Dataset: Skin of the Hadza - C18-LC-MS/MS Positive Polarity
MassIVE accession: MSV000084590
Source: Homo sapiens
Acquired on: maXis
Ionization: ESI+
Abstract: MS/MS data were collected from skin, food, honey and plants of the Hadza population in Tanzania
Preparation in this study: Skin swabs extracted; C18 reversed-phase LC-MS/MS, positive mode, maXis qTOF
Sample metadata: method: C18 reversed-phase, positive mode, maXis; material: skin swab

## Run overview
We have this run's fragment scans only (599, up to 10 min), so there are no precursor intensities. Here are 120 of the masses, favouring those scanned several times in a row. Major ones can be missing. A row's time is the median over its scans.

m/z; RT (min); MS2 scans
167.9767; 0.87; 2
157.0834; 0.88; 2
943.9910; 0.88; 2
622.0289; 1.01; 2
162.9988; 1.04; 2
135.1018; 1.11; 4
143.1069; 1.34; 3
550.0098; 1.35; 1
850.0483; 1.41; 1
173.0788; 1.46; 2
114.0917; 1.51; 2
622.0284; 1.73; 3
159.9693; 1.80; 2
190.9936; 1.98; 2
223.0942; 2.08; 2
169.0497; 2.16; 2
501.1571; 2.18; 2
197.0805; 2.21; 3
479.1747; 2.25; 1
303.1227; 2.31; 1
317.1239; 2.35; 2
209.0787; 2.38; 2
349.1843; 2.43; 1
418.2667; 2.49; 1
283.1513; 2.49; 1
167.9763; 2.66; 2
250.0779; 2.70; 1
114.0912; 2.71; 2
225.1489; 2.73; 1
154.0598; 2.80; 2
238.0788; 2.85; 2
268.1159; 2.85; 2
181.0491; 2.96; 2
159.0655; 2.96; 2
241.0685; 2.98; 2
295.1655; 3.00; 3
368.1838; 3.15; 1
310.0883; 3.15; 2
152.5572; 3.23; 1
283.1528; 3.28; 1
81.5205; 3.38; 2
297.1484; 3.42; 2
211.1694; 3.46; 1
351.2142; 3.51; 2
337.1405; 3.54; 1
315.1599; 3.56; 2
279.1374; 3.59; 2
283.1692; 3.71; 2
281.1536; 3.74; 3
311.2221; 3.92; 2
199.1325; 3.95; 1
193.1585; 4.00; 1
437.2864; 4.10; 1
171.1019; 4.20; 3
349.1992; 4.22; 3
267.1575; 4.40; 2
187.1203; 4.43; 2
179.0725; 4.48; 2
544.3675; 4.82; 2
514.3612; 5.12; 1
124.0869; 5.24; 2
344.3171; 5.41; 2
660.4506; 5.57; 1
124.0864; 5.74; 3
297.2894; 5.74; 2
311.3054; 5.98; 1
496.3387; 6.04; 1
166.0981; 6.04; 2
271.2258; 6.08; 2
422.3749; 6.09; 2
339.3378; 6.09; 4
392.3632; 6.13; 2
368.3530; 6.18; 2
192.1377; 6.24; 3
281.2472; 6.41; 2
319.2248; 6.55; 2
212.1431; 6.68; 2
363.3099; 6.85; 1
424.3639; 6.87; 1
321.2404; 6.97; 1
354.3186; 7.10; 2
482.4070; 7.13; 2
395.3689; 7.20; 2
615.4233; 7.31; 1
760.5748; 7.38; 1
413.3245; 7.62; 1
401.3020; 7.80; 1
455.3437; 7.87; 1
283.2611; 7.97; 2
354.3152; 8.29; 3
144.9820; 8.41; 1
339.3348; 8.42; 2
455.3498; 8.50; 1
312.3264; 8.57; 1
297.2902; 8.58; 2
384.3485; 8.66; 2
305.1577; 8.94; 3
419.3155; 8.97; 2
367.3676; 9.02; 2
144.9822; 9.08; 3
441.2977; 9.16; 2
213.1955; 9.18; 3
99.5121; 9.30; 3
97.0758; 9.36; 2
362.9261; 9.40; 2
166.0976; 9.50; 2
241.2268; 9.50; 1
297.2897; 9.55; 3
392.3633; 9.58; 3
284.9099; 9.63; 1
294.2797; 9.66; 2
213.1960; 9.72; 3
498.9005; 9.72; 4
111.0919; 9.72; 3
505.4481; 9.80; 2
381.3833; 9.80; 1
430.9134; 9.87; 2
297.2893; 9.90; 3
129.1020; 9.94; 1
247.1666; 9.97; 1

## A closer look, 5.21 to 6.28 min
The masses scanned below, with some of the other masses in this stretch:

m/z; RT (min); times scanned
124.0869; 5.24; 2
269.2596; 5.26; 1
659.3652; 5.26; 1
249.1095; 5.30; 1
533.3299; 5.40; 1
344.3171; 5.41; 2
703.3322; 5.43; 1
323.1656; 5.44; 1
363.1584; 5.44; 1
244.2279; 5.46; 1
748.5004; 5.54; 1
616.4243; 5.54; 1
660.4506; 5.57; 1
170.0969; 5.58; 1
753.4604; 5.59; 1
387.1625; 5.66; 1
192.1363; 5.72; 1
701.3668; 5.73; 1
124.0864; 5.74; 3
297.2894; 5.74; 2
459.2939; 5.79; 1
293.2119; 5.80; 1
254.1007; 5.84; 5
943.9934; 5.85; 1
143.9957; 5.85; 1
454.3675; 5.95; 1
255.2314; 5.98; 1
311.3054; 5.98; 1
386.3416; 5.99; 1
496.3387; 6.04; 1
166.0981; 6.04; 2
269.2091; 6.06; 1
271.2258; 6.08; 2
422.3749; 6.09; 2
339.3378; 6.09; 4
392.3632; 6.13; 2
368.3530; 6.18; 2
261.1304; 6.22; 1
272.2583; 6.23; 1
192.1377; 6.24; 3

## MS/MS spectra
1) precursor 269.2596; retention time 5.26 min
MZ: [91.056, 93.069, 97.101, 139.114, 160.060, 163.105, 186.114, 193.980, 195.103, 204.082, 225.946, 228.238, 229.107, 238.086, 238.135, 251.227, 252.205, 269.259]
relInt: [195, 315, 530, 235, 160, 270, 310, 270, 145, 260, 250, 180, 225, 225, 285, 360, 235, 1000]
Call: Tentative formulas, best first: C16H33N2O+ 0.08. By mass alone: 97.101 C7H13+.

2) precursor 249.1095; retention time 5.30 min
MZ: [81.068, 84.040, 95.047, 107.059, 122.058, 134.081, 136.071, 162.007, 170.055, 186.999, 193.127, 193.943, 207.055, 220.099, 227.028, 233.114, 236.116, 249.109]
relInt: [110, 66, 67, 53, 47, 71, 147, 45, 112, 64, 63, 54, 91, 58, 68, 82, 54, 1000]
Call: Tentative composition C12H18NaO4+. This ion alone may not settle the call.

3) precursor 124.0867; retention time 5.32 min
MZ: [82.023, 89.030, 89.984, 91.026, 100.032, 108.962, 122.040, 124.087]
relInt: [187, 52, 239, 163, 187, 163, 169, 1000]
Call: Tentative composition C6H10N3+. This scan alone may not settle the call.

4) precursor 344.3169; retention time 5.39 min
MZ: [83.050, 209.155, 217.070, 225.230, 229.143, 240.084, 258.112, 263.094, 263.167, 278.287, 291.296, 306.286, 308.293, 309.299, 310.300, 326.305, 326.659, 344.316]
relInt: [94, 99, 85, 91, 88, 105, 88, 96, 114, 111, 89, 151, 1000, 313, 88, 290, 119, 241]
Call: Ion formula C20H42NO3+; adduct and structure open. (p = 0.99).
Peak formulas, by exact mass:
- 83.050 C5H7O+
- 278.287 C19H36N+
- 308.293 C20H38NO+ (2 H2O lost)
- 326.305 C20H40NO2+ (H2O lost)
- 344.316 precursor

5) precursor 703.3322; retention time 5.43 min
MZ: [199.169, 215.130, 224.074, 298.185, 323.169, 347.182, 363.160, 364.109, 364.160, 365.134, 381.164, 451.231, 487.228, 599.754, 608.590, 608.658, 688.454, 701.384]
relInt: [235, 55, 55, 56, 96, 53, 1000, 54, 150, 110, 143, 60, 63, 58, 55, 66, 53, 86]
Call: Tentative formulas, best first: C39H45F2N4O6+ 0.84. Top candidate: [M+H]+ of C39H44F2N4O6.

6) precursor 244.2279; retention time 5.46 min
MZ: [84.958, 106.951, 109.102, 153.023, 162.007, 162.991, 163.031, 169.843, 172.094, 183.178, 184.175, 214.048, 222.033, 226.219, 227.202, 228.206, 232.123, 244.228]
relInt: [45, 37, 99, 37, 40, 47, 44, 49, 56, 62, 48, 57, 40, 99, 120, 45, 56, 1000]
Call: Ion formula C14H30NO2+; adduct and structure open.

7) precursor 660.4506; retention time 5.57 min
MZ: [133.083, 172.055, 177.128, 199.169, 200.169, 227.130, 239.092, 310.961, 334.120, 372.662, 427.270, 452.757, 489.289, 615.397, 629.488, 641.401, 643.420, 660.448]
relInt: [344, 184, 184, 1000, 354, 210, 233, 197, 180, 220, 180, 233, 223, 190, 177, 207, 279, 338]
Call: Mass differences fit NH3 to 643.420, C2H7N to 615.397.

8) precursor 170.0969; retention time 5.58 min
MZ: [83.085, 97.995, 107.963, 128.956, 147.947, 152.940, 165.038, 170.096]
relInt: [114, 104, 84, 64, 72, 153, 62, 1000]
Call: Ion formula C12H12N+; adduct and structure open. This scan alone may not settle the call.

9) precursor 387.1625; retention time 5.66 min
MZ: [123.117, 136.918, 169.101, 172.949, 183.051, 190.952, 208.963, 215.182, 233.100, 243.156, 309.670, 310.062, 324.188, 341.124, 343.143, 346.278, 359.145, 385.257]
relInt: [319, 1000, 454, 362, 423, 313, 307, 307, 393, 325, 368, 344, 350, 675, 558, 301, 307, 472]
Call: By mass alone: 123.117 C9H15+.

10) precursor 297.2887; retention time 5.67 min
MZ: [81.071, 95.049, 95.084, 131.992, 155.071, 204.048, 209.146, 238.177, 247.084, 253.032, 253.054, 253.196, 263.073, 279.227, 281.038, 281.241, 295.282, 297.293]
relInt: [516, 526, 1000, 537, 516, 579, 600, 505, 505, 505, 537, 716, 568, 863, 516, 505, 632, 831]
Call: Tentative composition C18H37N2O+. This scan alone may not settle the call. Much of the strong signal is not assigned to this ion.

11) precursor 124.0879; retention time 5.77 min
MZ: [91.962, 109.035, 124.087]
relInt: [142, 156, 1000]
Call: Tentative composition C6H10N3+. This scan alone may not settle the call.

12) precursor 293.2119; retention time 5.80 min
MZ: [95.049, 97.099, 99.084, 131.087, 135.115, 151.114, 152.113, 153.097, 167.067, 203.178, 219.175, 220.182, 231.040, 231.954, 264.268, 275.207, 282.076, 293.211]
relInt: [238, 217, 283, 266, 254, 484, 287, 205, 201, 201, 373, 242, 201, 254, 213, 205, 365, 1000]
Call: Tentative composition C18H29O3+. Much of the strong signal is not assigned to this ion.

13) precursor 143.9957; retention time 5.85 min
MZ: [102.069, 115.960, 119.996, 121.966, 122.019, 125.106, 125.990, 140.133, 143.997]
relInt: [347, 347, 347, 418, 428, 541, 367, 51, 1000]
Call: Likely inorganic or metal-containing ion. This scan alone may not settle the call. (p = 0.72)

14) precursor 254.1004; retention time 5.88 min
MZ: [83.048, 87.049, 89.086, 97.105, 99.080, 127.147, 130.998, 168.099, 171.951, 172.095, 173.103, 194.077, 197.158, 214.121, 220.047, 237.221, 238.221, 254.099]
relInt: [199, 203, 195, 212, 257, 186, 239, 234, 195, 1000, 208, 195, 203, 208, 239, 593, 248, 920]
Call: Mass differences fit C3H2O3 to 168.099. By mass alone: 173.103 C6H13N4O2+.

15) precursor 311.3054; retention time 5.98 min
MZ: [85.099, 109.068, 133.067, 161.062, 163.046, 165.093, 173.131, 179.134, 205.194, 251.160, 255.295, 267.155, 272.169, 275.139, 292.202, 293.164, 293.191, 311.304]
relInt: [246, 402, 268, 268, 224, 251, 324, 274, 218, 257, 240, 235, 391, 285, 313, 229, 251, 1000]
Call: Tentative composition C19H39N2O+. This scan alone may not settle the call. Much of the strong signal is not assigned to this ion.

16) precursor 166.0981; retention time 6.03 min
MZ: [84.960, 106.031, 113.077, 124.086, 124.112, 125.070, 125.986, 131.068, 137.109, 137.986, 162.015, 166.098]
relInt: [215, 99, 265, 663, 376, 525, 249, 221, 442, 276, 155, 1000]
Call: Tentative composition C8H12N3O+. This scan alone may not settle the call.

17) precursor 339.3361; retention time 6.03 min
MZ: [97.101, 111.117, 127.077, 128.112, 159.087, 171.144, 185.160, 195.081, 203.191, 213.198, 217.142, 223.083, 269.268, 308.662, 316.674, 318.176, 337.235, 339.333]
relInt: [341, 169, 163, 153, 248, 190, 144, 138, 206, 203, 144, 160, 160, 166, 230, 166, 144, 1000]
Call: By mass alone: 111.117 C8H15+, 97.101 C7H13+.

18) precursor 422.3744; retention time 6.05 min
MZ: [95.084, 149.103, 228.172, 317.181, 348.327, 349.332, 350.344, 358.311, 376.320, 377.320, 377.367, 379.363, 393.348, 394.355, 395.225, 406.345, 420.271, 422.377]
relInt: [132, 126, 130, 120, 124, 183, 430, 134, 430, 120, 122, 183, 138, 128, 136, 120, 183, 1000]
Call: Tentative formulas, best first: C25H48N3O2+ 0.19.

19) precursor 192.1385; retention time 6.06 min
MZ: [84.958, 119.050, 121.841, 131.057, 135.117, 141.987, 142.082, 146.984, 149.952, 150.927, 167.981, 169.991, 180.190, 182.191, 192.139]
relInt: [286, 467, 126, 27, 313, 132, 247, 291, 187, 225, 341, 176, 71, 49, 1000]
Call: Tentative composition C12H18NO+.

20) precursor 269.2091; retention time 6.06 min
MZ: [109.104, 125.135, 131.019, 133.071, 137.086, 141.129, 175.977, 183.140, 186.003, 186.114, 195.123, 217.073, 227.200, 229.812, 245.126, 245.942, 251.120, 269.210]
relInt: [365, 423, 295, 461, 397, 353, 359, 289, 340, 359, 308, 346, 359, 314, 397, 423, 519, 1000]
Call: Not annotated.

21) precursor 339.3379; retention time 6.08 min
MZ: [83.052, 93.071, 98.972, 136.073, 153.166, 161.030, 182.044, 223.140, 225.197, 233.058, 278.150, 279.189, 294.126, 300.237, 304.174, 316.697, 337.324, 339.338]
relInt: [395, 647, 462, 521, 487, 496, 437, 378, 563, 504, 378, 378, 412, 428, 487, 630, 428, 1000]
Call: Tentative composition C21H43N2O+. Much of the strong signal is not assigned to this ion.

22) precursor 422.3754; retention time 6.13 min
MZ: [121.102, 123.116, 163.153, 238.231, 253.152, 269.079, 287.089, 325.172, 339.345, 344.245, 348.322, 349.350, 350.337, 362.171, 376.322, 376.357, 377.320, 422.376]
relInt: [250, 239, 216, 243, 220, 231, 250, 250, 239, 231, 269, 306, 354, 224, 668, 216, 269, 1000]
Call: Mass differences fit C2H7N to 377.320. By mass alone: 121.102 C9H13+.

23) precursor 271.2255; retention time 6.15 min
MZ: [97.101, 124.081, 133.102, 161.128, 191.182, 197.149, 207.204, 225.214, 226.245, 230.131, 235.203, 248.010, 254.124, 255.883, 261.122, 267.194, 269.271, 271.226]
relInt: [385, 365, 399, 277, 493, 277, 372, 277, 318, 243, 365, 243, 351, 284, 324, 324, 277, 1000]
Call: Tentative composition C16H31O3+. This scan alone may not settle the call. Much of the strong signal is not assigned to this ion.

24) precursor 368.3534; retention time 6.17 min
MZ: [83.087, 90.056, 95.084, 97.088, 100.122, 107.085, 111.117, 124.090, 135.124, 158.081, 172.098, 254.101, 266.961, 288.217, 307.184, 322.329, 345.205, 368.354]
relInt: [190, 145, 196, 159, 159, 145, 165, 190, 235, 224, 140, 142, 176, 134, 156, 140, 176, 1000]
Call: Tentative composition C23H46NO2+. Much of the strong signal is not assigned to this ion.

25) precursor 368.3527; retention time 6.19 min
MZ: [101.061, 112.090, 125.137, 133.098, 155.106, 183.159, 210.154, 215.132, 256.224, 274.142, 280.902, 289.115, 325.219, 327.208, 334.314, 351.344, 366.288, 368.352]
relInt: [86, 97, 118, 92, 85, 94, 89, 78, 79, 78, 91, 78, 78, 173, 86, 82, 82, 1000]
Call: Tentative composition C23H46NO2+.

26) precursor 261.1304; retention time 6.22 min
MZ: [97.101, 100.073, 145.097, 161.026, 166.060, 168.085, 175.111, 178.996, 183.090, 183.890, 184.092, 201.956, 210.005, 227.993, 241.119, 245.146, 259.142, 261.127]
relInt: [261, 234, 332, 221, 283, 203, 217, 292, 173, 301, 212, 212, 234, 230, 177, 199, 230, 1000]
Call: By mass alone: 145.097 C6H13N2O2+, 97.101 C7H13+.

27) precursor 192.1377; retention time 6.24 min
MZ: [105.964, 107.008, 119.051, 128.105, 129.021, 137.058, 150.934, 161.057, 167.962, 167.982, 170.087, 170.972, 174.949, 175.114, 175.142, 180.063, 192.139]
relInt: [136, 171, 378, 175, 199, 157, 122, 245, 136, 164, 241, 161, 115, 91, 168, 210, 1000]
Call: Tentative composition C12H18NO+. This scan alone may not settle the call. Much of the strong signal is not assigned to this ion.

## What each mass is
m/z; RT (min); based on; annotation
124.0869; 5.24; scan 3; tentatively C6H10N3+
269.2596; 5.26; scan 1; unassigned
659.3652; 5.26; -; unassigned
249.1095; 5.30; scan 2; tentatively C12H18NaO4+
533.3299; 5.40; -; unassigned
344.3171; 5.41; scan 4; C20H42NO3+
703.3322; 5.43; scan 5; unassigned
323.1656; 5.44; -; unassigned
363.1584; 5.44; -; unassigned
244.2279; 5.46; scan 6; probably C14H30NO2+
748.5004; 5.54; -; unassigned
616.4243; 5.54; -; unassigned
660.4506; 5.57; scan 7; unassigned
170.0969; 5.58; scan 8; probably C12H12N+
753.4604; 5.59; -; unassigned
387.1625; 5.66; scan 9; unassigned
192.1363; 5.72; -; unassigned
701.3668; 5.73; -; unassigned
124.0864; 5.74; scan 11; tentatively C6H10N3+
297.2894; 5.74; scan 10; tentatively C18H37N2O+ (the spectrum may be mixed)
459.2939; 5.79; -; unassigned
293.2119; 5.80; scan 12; tentatively C18H29O3+ (the spectrum may be mixed)
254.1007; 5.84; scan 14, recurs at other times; unassigned (perhaps background, or a peak's tail)
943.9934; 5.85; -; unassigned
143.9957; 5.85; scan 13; probably an inorganic or metal-containing ion
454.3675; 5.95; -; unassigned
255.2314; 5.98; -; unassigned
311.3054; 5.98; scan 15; tentatively C19H39N2O+ (the spectrum may be mixed)
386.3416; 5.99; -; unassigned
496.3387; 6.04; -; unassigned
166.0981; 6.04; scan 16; tentatively C8H12N3O+
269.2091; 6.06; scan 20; unassigned
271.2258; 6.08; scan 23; tentatively C16H31O3+ (the spectrum may be mixed)
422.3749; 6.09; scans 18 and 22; unassigned
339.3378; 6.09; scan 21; tentatively C21H43N2O+ (the spectrum may be mixed)
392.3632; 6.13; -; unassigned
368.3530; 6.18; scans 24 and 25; tentatively C23H46NO2+ (the spectrum may be mixed)
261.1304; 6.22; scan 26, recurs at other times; unassigned (perhaps background, or a peak's tail)
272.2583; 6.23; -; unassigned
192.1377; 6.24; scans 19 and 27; tentatively C12H18NO+